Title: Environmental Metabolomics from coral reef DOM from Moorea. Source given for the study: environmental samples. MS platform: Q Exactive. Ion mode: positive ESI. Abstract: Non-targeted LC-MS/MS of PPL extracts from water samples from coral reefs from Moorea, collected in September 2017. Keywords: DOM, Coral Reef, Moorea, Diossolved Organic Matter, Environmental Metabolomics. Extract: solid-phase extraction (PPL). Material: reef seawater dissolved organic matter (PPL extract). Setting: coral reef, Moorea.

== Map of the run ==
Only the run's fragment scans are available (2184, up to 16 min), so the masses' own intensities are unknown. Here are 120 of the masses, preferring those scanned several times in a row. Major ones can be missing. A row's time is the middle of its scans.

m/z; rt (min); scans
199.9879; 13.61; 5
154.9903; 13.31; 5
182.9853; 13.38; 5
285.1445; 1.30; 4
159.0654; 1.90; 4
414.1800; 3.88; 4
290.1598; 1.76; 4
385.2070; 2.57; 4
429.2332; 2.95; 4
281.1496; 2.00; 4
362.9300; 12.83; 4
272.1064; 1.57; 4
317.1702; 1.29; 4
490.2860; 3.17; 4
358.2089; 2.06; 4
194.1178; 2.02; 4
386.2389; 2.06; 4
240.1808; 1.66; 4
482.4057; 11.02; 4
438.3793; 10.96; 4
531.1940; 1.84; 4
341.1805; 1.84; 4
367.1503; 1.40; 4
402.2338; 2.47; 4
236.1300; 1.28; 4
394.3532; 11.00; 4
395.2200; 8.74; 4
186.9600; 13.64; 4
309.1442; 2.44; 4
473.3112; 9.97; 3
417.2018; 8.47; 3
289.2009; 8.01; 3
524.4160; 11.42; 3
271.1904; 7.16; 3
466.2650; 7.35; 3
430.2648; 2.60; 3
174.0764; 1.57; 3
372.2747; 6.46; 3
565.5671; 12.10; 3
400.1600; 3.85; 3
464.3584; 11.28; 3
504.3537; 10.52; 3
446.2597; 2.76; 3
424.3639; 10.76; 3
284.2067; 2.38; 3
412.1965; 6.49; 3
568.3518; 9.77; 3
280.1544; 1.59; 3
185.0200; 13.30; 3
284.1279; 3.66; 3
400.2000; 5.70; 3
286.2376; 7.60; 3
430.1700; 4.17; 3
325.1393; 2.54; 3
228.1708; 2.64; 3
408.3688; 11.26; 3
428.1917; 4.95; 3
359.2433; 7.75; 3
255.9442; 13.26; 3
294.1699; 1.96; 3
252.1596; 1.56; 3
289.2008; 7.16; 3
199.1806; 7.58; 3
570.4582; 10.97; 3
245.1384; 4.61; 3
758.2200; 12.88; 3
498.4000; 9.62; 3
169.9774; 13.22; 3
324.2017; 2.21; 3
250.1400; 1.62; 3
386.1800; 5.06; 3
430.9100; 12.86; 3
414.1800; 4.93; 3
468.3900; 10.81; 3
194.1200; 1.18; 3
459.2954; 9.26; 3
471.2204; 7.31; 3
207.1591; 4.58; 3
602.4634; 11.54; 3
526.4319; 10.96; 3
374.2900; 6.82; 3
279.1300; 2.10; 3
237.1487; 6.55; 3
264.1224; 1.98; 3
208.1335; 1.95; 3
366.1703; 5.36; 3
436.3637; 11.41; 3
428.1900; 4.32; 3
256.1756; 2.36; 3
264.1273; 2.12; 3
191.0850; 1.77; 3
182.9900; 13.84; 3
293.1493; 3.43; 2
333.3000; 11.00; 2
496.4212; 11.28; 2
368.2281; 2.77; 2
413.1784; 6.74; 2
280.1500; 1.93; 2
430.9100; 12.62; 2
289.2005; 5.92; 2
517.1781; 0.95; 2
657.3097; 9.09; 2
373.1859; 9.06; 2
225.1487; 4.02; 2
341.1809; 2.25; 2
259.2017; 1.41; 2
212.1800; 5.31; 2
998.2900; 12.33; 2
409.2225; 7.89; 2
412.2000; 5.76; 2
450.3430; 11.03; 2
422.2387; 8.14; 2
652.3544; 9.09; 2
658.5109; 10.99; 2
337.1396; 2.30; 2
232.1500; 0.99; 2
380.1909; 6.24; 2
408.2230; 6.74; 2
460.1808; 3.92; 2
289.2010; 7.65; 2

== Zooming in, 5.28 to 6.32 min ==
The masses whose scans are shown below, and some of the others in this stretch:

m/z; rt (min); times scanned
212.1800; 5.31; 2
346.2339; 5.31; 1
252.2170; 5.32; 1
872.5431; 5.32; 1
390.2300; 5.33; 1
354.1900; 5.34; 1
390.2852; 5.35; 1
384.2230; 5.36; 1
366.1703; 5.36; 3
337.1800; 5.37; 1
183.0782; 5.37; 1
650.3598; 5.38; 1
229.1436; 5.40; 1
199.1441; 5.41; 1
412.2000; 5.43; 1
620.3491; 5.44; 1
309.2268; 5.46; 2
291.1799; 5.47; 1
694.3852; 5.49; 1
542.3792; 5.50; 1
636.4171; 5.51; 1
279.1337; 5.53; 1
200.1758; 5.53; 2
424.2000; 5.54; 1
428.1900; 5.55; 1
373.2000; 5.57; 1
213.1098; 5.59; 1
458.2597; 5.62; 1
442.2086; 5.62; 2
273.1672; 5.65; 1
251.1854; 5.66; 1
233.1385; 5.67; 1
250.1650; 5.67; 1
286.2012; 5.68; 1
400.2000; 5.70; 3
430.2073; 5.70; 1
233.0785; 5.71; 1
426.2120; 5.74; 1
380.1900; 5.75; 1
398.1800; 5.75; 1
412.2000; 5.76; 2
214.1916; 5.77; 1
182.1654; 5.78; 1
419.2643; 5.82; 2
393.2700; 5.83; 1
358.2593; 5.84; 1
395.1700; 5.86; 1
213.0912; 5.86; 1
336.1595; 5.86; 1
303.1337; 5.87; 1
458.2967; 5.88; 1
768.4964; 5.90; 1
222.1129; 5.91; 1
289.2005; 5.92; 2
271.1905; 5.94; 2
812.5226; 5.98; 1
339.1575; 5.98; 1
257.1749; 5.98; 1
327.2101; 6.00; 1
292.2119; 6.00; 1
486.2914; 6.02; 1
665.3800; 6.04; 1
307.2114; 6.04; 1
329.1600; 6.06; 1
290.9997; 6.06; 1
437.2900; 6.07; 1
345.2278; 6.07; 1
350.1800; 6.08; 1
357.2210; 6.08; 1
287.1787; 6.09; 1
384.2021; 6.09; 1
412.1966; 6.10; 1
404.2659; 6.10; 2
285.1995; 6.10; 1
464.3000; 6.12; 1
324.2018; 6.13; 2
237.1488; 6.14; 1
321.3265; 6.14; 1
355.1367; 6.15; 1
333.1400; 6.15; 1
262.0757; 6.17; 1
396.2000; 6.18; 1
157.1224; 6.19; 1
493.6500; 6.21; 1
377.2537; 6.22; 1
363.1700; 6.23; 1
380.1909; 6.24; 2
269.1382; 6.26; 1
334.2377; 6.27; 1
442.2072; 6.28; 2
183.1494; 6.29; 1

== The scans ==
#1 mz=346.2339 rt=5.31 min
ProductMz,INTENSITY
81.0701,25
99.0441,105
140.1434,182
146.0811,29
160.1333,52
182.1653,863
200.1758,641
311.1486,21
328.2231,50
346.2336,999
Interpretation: Ion C16H32N3O5+, likely [M+H]+ of C16H31N3O5; structure open. This scan alone may not settle the call. Confidence 0.83.
Annotated peaks: m/z 346.2336 C16H32N3O5+ (precursor) | m/z 328.2231 C16H30N3O4+ (H2O lost) | m/z 200.1758 C10H22N3O+ | m/z 182.1653 C10H20N3+ | m/z 160.1333 C8H18NO2+ | m/z 140.1434 C9H18N+ | m/z 99.0441 C5H7O2+

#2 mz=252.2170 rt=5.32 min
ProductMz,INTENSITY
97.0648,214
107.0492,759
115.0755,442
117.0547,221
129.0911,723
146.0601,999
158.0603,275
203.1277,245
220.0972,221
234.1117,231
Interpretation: Ion formula C12H30NO4+; adduct and structure open. This scan alone may not settle the call.

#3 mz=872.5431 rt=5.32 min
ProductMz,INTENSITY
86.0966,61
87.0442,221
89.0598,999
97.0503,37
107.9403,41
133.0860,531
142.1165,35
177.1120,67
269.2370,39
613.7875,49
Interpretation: Likely OCCOCCOCCOCCOCCOCCOCCOCCOCCOCCOCCOCCOCCOCCOCCOCCOCCOCCOCCO (C38H78O20, [M+NH4]+). Confidence 0.72. Likely class: Organooxygen compounds.
Annotated peaks: m/z 177.1120 C8H17O4+ from *CCOCCOCCOCCO | m/z 133.0860 C6H13O3+ from *CCOCCOCCO | m/z 89.0598 C4H9O2+ from *CCOCCO | m/z 87.0442 C4H7O2+
Chance of each structure for C38H78O20 [M+NH4]+: OCCOCCOCCOCCOCCOCCOCCOCCOCCOCCOCCOCCOCCOCCOCCOCCOCCOCCOCCO 0.72 | not listed 0.28

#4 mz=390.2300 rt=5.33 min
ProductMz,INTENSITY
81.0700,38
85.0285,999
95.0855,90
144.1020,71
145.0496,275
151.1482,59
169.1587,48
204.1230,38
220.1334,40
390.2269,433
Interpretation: Best ion formula, uncertain: C22H32NO5+. Confidence 0.75.
Annotated peaks: m/z 390.2269 C22H32NO5+ (precursor) | m/z 169.1587 C11H21O+ | m/z 151.1482 C11H19+ | m/z 145.0496 C6H9O4+ | m/z 144.1020 C7H14NO2+ | m/z 95.0855 C7H11+ | m/z 85.0285 C4H5O2+

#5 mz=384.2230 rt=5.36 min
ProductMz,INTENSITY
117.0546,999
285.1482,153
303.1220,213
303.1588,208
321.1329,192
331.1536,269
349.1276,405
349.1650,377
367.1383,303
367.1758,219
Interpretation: Ion C16H34NO9+, likely [M+NH4]+ of C16H30O9; structure open. Much of the strong signal is not assigned to this ion.

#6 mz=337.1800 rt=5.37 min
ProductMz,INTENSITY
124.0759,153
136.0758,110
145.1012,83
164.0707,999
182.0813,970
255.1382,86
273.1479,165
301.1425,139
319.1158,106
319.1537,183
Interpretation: Small ions: 145.1012 C11H13+, 136.0758 C8H10NO+, 124.0759 C7H10NO+.

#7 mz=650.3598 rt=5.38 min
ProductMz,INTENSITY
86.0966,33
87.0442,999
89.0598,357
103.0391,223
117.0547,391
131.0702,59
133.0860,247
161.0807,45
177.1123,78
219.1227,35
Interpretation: Ion C27H56NO16+, likely [M+NH4]+ of C27H52O16; structure open. Confidence 0.96. Likely class: Carboxylic acids and derivatives.
Annotated peaks: m/z 177.1123 C8H17O4+ | m/z 161.0807 C7H13O4+ | m/z 133.0860 C6H13O3+ | m/z 131.0702 C6H11O3+ | m/z 117.0547 C5H9O3+ | m/z 103.0391 C4H7O3+ | m/z 89.0598 C4H9O2+ | m/z 87.0442 C4H7O2+

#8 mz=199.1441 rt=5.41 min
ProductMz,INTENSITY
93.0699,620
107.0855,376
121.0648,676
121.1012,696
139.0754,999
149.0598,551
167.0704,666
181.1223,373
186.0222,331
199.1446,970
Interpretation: Best ion formula, uncertain: C10H19N2O2+. Confidence 0.77.
Annotated peaks: m/z 199.1446 C10H19N2O2+ (precursor) | m/z 139.0754 C8H11O2+ (C2H8N2 lost) | m/z 121.1012 C9H13+ (CH6N2O2 lost) | m/z 121.0648 C8H9O+ | m/z 107.0855 C8H11+ (C2H8N2O2 lost) | m/z 93.0699 C7H9+

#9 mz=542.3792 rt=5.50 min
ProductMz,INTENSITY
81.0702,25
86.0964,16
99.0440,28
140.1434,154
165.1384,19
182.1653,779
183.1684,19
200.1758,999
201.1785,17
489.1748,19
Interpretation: Small ions: 140.1434 C9H18N+. Formula candidates: C28H52N3O7+, score 0.13.

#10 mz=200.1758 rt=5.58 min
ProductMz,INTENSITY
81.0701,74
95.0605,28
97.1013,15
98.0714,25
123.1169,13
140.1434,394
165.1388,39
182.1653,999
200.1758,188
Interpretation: Ion formula C10H22N3O+; adduct and structure open. Confidence 1.00.
Annotated peaks: m/z 200.1758 C10H22N3O+ (precursor) | m/z 182.1653 C10H20N3+ (H2O lost) | m/z 140.1434 C9H18N+ (CH4N2O lost) | m/z 81.0701 C6H9+

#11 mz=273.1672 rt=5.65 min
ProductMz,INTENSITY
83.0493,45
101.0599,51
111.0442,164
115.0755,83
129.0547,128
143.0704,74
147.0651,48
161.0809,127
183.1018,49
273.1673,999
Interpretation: Ion C12H26NaO5+, likely [M+Na]+ of C12H26O5; structure open. Confidence 0.92. Likely class: Organooxygen compounds. This ion alone may not settle the call.
Annotated peaks: m/z 273.1673 C12H26NaO5+ (precursor) | m/z 161.0809 C7H13O4+ | m/z 147.0651 C6H11O4+ | m/z 143.0704 C7H11O3+ | m/z 129.0547 C6H9O3+ | m/z 115.0755 C6H11O2+ | m/z 111.0442 C6H7O2+ | m/z 101.0599 C5H9O2+ | m/z 83.0493 C5H7O+

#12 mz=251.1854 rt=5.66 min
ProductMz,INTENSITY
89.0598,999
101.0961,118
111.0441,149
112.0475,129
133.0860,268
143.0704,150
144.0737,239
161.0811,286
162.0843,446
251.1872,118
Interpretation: Appears at about the same time as scan 11, and the two masses fit one molecule, C12H26O5, as [M+Na]+ there and [M+H]+ here. Tentatively Tetraethyleneglycol monobutyl ether, CCCCOCCOCCOCCOCCO (C12H26O5, [M+H]+). Confidence 0.50.
Annotated peaks: m/z 251.1872 C12H27O5+ (precursor) | m/z 133.0860 C6H13O3+ | m/z 111.0441 C6H7O2+ | m/z 101.0961 C6H13O+ | m/z 89.0598 C4H9O2+
Chance of each structure for C12H26O5 [M+H]+: Tetraethyleneglycol monobutyl ether, CCCCOCCOCCOCCOCCO 0.50 | not listed 0.50

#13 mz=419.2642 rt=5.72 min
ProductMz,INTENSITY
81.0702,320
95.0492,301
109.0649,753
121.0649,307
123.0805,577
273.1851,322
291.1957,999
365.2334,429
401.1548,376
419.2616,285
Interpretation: Ion C21H39O8+, likely [M+H]+ of C21H38O8; structure open. Confidence 0.93.
Annotated peaks: m/z 419.2616 C21H39O8+ (precursor) | m/z 365.2334 C21H33O5+ (3 H2O lost) | m/z 291.1957 C18H27O3+ | m/z 273.1851 C18H25O2+ | m/z 123.0805 C8H11O+ | m/z 121.0649 C8H9O+ | m/z 109.0649 C7H9O+ | m/z 95.0492 C6H7O+ | m/z 81.0702 C6H9+

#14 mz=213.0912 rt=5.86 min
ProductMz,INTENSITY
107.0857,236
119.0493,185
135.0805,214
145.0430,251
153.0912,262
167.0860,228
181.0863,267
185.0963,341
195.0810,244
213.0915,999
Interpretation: Ion formula C14H13O2+; adduct and structure open.

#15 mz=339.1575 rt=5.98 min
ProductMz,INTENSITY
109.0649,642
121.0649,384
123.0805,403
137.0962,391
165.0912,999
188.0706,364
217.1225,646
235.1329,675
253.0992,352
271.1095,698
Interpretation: Small ions: 165.0912 C10H13O2+, 137.0962 C9H13O+, 123.0805 C8H11O+, 121.0649 C8H9O+, 109.0649 C7H9O+.

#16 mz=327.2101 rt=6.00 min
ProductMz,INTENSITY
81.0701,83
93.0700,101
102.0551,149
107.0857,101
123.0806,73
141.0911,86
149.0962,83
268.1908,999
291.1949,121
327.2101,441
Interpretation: Small ions: 149.0962 C10H13O+, 141.0911 C8H13O2+, 123.0806 C8H11O+, 107.0857 C8H11+, 102.0551 C4H8NO2+, 93.0700 C7H9+, 81.0701 C6H9+.

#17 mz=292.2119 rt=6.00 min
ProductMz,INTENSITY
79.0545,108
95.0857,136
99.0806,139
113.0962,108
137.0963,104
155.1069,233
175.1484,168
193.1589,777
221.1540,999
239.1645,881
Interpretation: Ion C14H30NO5+, likely [M+NH4]+ of C14H26O5; structure open. Confidence 0.99.
Annotated peaks: m/z 239.1645 C14H23O3+ (2 H2O + NH3 lost) | m/z 221.1540 C14H21O2+ | m/z 193.1589 C13H21O+ | m/z 175.1484 C13H19+ | m/z 155.1069 C9H15O2+ | m/z 137.0963 C9H13O+ | m/z 113.0962 C7H13O+ | m/z 99.0806 C6H11O+ | m/z 95.0857 C7H11+ | m/z 79.0545 C6H7+

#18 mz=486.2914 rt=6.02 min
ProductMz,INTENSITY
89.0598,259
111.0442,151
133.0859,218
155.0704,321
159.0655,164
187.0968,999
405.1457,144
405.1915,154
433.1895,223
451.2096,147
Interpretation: Ion C21H44NO11+, likely [M+NH4]+ of C21H40O11; structure open. This scan alone may not settle the call. Confidence 0.92.
Annotated peaks: m/z 187.0968 C9H15O4+ | m/z 159.0655 C7H11O4+ | m/z 155.0704 C8H11O3+ | m/z 133.0859 C6H13O3+ | m/z 111.0442 C6H7O2+ | m/z 89.0598 C4H9O2+

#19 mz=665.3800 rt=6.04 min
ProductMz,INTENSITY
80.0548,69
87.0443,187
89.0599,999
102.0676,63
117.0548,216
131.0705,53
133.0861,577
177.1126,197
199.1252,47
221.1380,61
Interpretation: Best ion formula, uncertain: C28H58NO16+. What was isolated is the M+1 isotope of that ion. Confidence 0.68.

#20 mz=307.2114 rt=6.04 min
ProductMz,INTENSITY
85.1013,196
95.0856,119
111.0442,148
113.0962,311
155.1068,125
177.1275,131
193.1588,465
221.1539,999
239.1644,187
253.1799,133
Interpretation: Best ion formula, uncertain: C15H31O6+. This ion alone may not settle the call. Confidence 0.90.
Annotated peaks: m/z 253.1799 C15H25O3+ (3 H2O lost) | m/z 239.1644 C14H23O3+ | m/z 221.1539 C14H21O2+ | m/z 193.1588 C13H21O+ | m/z 177.1275 C12H17O+ | m/z 155.1068 C9H15O2+ | m/z 113.0962 C7H13O+ | m/z 111.0442 C6H7O2+ | m/z 95.0856 C7H11+ | m/z 85.1013 C6H13+

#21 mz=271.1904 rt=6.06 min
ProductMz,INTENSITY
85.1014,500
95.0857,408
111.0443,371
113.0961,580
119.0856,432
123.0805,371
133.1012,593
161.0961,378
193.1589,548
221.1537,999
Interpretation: Ion C15H27O4+, likely [M+H]+ of C15H26O4; structure open. Confidence 0.80.
Annotated peaks: m/z 221.1537 C14H21O2+ | m/z 193.1589 C13H21O+ (C2H6O3 lost) | m/z 133.1012 C10H13+ | m/z 123.0805 C8H11O+ | m/z 119.0856 C9H11+ | m/z 113.0961 C7H13O+ | m/z 111.0443 C6H7O2+ | m/z 95.0857 C7H11+ | m/z 85.1014 C6H13+

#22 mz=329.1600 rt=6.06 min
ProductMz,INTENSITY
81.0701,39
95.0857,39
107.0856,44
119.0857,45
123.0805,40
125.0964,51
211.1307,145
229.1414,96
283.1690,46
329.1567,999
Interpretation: Small ions: 125.0964 C8H13O+, 123.0805 C8H11O+, 119.0857 C9H11+, 107.0856 C8H11+, 95.0857 C7H11+, 81.0701 C6H9+.

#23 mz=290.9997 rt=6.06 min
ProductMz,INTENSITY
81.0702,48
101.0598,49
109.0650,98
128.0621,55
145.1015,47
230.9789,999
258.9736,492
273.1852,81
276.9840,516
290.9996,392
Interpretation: Mass differences fit CH4O to 258.9736, C2H4O2 to 230.9789. Formula candidates: C10H11O6S2+, score 0.18.

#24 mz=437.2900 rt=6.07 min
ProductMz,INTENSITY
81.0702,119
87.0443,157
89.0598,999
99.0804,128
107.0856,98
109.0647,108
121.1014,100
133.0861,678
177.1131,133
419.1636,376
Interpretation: Best ion formula, uncertain: C25H41O6+. This scan alone may not settle the call. Confidence 0.86.
Annotated peaks: m/z 121.1014 C9H13+ | m/z 109.0647 C7H9O+ | m/z 107.0856 C8H11+ | m/z 99.0804 C6H11O+ | m/z 87.0443 C4H7O2+ | m/z 81.0702 C6H9+

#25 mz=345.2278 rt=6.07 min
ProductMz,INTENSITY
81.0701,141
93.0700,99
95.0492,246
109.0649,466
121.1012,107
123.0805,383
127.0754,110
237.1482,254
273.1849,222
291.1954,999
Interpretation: [M+H]+ of C18H32O6; a weak lead is delta14-9-PhytoF, CCC(O)C=CC(O)C1CC(O)C(CCCCCCCC(=O)O)O1 or something close to it. Confidence 0.50.
Annotated peaks: m/z 291.1954 C18H27O3+ (3 H2O lost) | m/z 273.1849 C18H25O2+ | m/z 127.0754 C7H11O2+ | m/z 123.0805 C8H11O+ | m/z 121.1012 C9H13+ | m/z 109.0649 C7H9O+ | m/z 95.0492 C6H7O+ | m/z 93.0700 C7H9+ | m/z 81.0701 C6H9+
Chance of each structure for C18H32O6 [M+H]+: delta14-9-PhytoF, CCC(O)C=CC(O)C1CC(O)C(CCCCCCCC(=O)O)O1 0.08 | FA 18:2+4O, CCC(O)C1CC(O)C(C=CC(O)CCCCCCCC(=O)O)O1 0.05 | delta14-10-PhytoF, CCC(O)C=CC1OC(C(O)CCCCCCCC(=O)O)CC1O 0.04 | not listed 0.83

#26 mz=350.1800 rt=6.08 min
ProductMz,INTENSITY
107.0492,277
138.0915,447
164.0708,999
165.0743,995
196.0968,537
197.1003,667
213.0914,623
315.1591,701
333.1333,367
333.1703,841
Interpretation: Small ions: 138.0915 C8H12NO+, 107.0492 C7H7O+.

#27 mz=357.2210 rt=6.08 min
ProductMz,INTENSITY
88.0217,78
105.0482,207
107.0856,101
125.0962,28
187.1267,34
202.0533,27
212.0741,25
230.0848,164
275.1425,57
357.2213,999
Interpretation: Ion C18H33N2O3S+, likely [M+H]+ of C18H32N2O3S; structure open. Confidence 0.77.
Annotated peaks: m/z 357.2213 C18H33N2O3S+ (precursor) | m/z 275.1425 C12H23N2O3S+ (C6H10 lost) | m/z 230.0848 C10H16NO3S+ | m/z 212.0741 C10H14NO2S+ | m/z 202.0533 C8H12NO3S+ | m/z 187.1267 C9H19N2S+ | m/z 125.0962 C8H13O+ | m/z 107.0856 C8H11+ | m/z 105.0482 C3H9N2S+ | m/z 88.0217 C3H6NS+

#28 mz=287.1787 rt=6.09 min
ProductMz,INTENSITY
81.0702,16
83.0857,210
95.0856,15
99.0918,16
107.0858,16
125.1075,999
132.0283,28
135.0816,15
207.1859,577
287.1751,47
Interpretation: Formula candidates: C14H27N2O2S+, score 0.56. If right, neutral C14H26N2O2S, [M+H]+. If C14H27N2O2S+: fragment formulas: 207.1859 C13H23N2+, 125.1075 C7H13N2+, 83.0857 C6H11+.

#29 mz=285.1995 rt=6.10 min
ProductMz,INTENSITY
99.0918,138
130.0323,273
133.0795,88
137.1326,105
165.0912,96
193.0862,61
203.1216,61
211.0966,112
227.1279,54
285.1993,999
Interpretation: Small ions: 137.1326 C10H17+, 99.0918 C5H11N2+.

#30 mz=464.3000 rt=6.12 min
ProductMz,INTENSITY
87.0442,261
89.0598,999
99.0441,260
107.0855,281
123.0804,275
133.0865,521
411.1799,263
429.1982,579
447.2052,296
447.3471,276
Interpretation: Small ions: 133.0865 C6H13O3+, 123.0804 C8H11O+, 107.0855 C8H11+, 99.0441 C5H7O2+, 89.0598 C4H9O2+, 87.0442 C4H7O2+.

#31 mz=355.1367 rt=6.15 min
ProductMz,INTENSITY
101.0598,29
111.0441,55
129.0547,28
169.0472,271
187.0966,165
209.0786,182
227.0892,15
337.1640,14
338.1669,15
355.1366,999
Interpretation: [M+Na]+ of C15H24O8; a weak lead is 6-[2-(5-carboxypentanoyloxy)propoxy]-6-oxohexanoic acid, CC(COC(=O)CCCCC(=O)O)OC(=O)CCCCC(=O)O or something close to it. Confidence 0.50.
Annotated peaks: m/z 355.1366 C15H24NaO8+ (precursor) | m/z 227.0892 C9H16NaO5+ | m/z 209.0786 C9H14NaO4+ | m/z 187.0966 C9H15O4+ | m/z 169.0472 C6H10NaO4+ | m/z 129.0547 C6H9O3+ | m/z 111.0441 C6H7O2+ | m/z 101.0598 C5H9O2+
Chance of each structure for C15H24O8 [M+Na]+: 6-[2-(5-carboxypentanoyloxy)propoxy]-6-oxohexanoic acid, CC(COC(=O)CCCCC(=O)O)OC(=O)CCCCC(=O)O 0.33 | 6-[3-(5-carboxypentanoyloxy)propoxy]-6-oxohexanoic acid, O=C(O)CCCCC(=O)OCCCOC(=O)CCCCC(=O)O 0.05 | not listed 0.62

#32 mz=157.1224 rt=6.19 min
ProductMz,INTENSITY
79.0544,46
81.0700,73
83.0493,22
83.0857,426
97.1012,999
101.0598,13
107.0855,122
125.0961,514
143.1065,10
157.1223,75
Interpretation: Ion formula C9H17O2+; adduct and structure open. Confidence 1.00.
Annotated peaks: m/z 157.1223 C9H17O2+ (precursor) | m/z 125.0961 C8H13O+ (CH4O lost) | m/z 107.0855 C8H11+ | m/z 97.1012 C7H13+ (C2H4O2 lost) | m/z 83.0857 C6H11+ (C3H6O2 lost) | m/z 81.0700 C6H9+ (C3H8O2 lost) | m/z 79.0544 C6H7+

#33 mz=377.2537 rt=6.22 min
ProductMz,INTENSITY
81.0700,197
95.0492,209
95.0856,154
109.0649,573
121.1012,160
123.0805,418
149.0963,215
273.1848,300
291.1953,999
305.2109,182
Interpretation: Ion C19H37O7+, likely [M+H]+ of C19H36O7; structure open. Confidence 0.98.
Annotated peaks: m/z 305.2109 C19H29O3+ | m/z 291.1953 C18H27O3+ | m/z 273.1848 C18H25O2+ | m/z 149.0963 C10H13O+ | m/z 123.0805 C8H11O+ | m/z 121.1012 C9H13+ | m/z 109.0649 C7H9O+ | m/z 95.0856 C7H11+ | m/z 95.0492 C6H7O+ | m/z 81.0700 C6H9+

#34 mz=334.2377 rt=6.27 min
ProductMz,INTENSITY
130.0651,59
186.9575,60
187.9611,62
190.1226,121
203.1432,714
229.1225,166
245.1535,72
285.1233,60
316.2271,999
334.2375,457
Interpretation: Ion formula C20H32NO3+; adduct and structure open. Confidence 1.00.
Annotated peaks: m/z 334.2375 C20H32NO3+ (precursor) | m/z 316.2271 C20H30NO2+ (H2O lost) | m/z 245.1535 C16H21O2+ (C4H11NO lost) | m/z 203.1432 C14H19O+ | m/z 190.1226 C12H16NO+ | m/z 130.0651 C9H8N+

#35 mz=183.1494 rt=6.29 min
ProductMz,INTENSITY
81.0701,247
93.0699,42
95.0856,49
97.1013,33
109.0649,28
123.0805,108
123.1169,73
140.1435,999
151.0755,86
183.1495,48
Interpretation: Ion formula C10H19N2O+; adduct and structure open. Confidence 0.97.
Annotated peaks: m/z 183.1495 C10H19N2O+ (precursor) | m/z 140.1435 C9H18N+ (HNCO lost) | m/z 123.1169 C9H15+ (CH4N2O lost) | m/z 123.0805 C8H11O+ (C2H8N2 lost) | m/z 95.0856 C7H11+ (C3H8N2O lost) | m/z 93.0699 C7H9+ (C3H10N2O lost) | m/z 81.0701 C6H9+
Chance of each structure for C10H18N2O [M+H]+: 2,6-dimethylhepta-1,5-dienylurea, CC(C)=CCCC(C)=CNC(N)=O 0.06 | CCCCCC=CC=CNC(N)=O (in silico) 0.05 | N-cyanononanamide, CCCCCCCCC(=O)NC#N 0.04 | not listed 0.85

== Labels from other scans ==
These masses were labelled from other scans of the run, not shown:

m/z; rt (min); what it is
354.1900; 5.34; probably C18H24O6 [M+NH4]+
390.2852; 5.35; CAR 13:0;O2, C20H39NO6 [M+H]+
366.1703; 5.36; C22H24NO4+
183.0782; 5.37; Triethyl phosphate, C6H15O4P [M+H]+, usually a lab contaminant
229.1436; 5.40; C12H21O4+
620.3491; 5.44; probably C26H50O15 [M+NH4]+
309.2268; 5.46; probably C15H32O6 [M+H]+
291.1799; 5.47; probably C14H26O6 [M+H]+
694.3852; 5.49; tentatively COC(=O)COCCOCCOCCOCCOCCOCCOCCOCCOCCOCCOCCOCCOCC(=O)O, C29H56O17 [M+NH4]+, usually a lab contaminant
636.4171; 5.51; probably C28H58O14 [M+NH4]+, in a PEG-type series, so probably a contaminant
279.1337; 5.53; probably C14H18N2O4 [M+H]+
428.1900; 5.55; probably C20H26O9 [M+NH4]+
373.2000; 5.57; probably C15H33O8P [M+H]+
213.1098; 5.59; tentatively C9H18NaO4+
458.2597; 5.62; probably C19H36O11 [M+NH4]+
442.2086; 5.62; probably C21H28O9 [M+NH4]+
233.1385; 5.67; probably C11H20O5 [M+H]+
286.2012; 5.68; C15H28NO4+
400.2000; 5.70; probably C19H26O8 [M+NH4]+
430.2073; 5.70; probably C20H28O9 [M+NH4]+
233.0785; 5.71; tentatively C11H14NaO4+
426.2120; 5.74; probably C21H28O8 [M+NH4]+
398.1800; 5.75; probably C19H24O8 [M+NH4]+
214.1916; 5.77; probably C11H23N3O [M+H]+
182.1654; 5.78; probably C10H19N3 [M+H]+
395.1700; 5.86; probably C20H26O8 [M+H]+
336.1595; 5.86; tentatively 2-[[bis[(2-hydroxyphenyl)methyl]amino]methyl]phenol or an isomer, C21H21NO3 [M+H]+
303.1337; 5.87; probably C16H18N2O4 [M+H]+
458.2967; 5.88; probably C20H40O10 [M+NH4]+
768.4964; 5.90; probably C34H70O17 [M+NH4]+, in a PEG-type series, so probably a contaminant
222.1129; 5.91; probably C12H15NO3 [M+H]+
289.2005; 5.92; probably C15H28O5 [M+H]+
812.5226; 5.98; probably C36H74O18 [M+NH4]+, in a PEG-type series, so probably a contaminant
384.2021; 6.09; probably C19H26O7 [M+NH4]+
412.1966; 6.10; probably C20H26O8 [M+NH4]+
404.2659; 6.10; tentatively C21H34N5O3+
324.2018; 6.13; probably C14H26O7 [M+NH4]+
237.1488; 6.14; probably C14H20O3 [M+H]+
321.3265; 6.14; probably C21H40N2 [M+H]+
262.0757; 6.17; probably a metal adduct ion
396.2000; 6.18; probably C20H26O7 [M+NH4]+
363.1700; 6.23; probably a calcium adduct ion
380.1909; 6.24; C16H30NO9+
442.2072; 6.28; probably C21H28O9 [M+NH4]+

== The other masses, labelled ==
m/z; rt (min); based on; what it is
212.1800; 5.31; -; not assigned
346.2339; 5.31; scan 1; probably C16H31N3O5 [M+H]+
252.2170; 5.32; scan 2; probably C12H30NO4+
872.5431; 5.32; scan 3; likely OCCOCCOCCOCCOCCOCCOCCOCCOCCOCCOCCOCCOCCOCCOCCOCCOCCOCCOCCO, C38H78O20 [M+NH4]+, usually a lab contaminant
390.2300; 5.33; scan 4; tentatively C22H32NO5+
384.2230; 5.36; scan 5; probably C16H30O9 [M+NH4]+ (the spectrum may be mixed)
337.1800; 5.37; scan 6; not assigned
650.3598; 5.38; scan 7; probably C27H52O16 [M+NH4]+, in a PEG-type series, so probably a contaminant
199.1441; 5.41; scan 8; tentatively C10H19N2O2+
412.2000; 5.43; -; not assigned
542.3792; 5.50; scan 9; not assigned
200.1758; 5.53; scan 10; C10H22N3O+
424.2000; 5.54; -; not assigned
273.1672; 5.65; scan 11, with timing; probably [M+Na]+ of the molecule that gives 251.1854 (tentatively Tetraethyleneglycol monobutyl ether), usually a lab contaminant
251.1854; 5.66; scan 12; tentatively Tetraethyleneglycol monobutyl ether, C12H26O5 [M+H]+, usually a lab contaminant
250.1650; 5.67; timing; probably [M+NH4]+ of the molecule that gives 233.1385 (C11H20O5)
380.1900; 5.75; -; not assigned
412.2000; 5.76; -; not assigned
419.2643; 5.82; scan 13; probably C21H38O8 [M+H]+
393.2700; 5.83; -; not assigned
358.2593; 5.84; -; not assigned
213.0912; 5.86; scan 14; probably C14H13O2+
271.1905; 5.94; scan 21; probably C15H26O4 [M+H]+
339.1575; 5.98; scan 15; not assigned
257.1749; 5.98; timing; probably [M+H-H2O]+ of the molecule that gives 292.2119 (C14H26O5)
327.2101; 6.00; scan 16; not assigned
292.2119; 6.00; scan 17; probably C14H26O5 [M+NH4]+
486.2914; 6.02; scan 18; probably C21H40O11 [M+NH4]+
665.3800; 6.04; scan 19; perhaps an isotope peak of C28H58NO16+
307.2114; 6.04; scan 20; tentatively C15H31O6+
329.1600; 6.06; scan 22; not assigned
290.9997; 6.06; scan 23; not assigned
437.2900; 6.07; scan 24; tentatively C25H41O6+
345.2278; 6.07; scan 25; tentatively delta14-9-PhytoF or an isomer, C18H32O6 [M+H]+
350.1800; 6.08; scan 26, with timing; probably [M+NH4]+ of the molecule that gives 355.1367 (C15H24O8), usually a lab contaminant
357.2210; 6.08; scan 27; probably C18H32N2O3S [M+H]+
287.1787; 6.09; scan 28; not assigned
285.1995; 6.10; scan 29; not assigned
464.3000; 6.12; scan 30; not assigned
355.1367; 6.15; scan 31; tentatively 6-[2-(5-carboxypentanoyloxy)propoxy]-6-oxohexanoic acid or an isomer, C15H24O8 [M+Na]+, usually a lab contaminant
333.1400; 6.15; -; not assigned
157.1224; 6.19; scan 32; C9H17O2+
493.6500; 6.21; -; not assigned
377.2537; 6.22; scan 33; probably C19H36O7 [M+H]+
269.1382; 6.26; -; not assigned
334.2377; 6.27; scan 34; C20H32NO3+
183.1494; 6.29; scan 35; C10H19N2O+

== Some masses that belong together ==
- At 5.66 min, 2 masses probably come from one molecule, tentatively Tetraethyleneglycol monobutyl ether (C12H26O5), usually a lab contaminant: 251.1854 [M+H]+ and 273.1672 [M+Na]+.
- At 5.67 min, 2 masses probably come from one molecule, C11H20O5: 233.1385 [M+H]+ and 250.1650 [M+NH4]+.
- At 6.00 min, 2 masses probably come from one molecule, C14H26O5: 292.2119 [M+NH4]+ and 257.1749 [M+H-H2O]+.
- At 6.15 min, 2 masses probably come from one molecule, tentatively 6-[2-(5-carboxypentanoyloxy)propoxy]-6-oxohexanoic acid or an isomer (C15H24O8), usually a lab contaminant: 355.1367 [M+Na]+ and 350.1800 [M+NH4]+.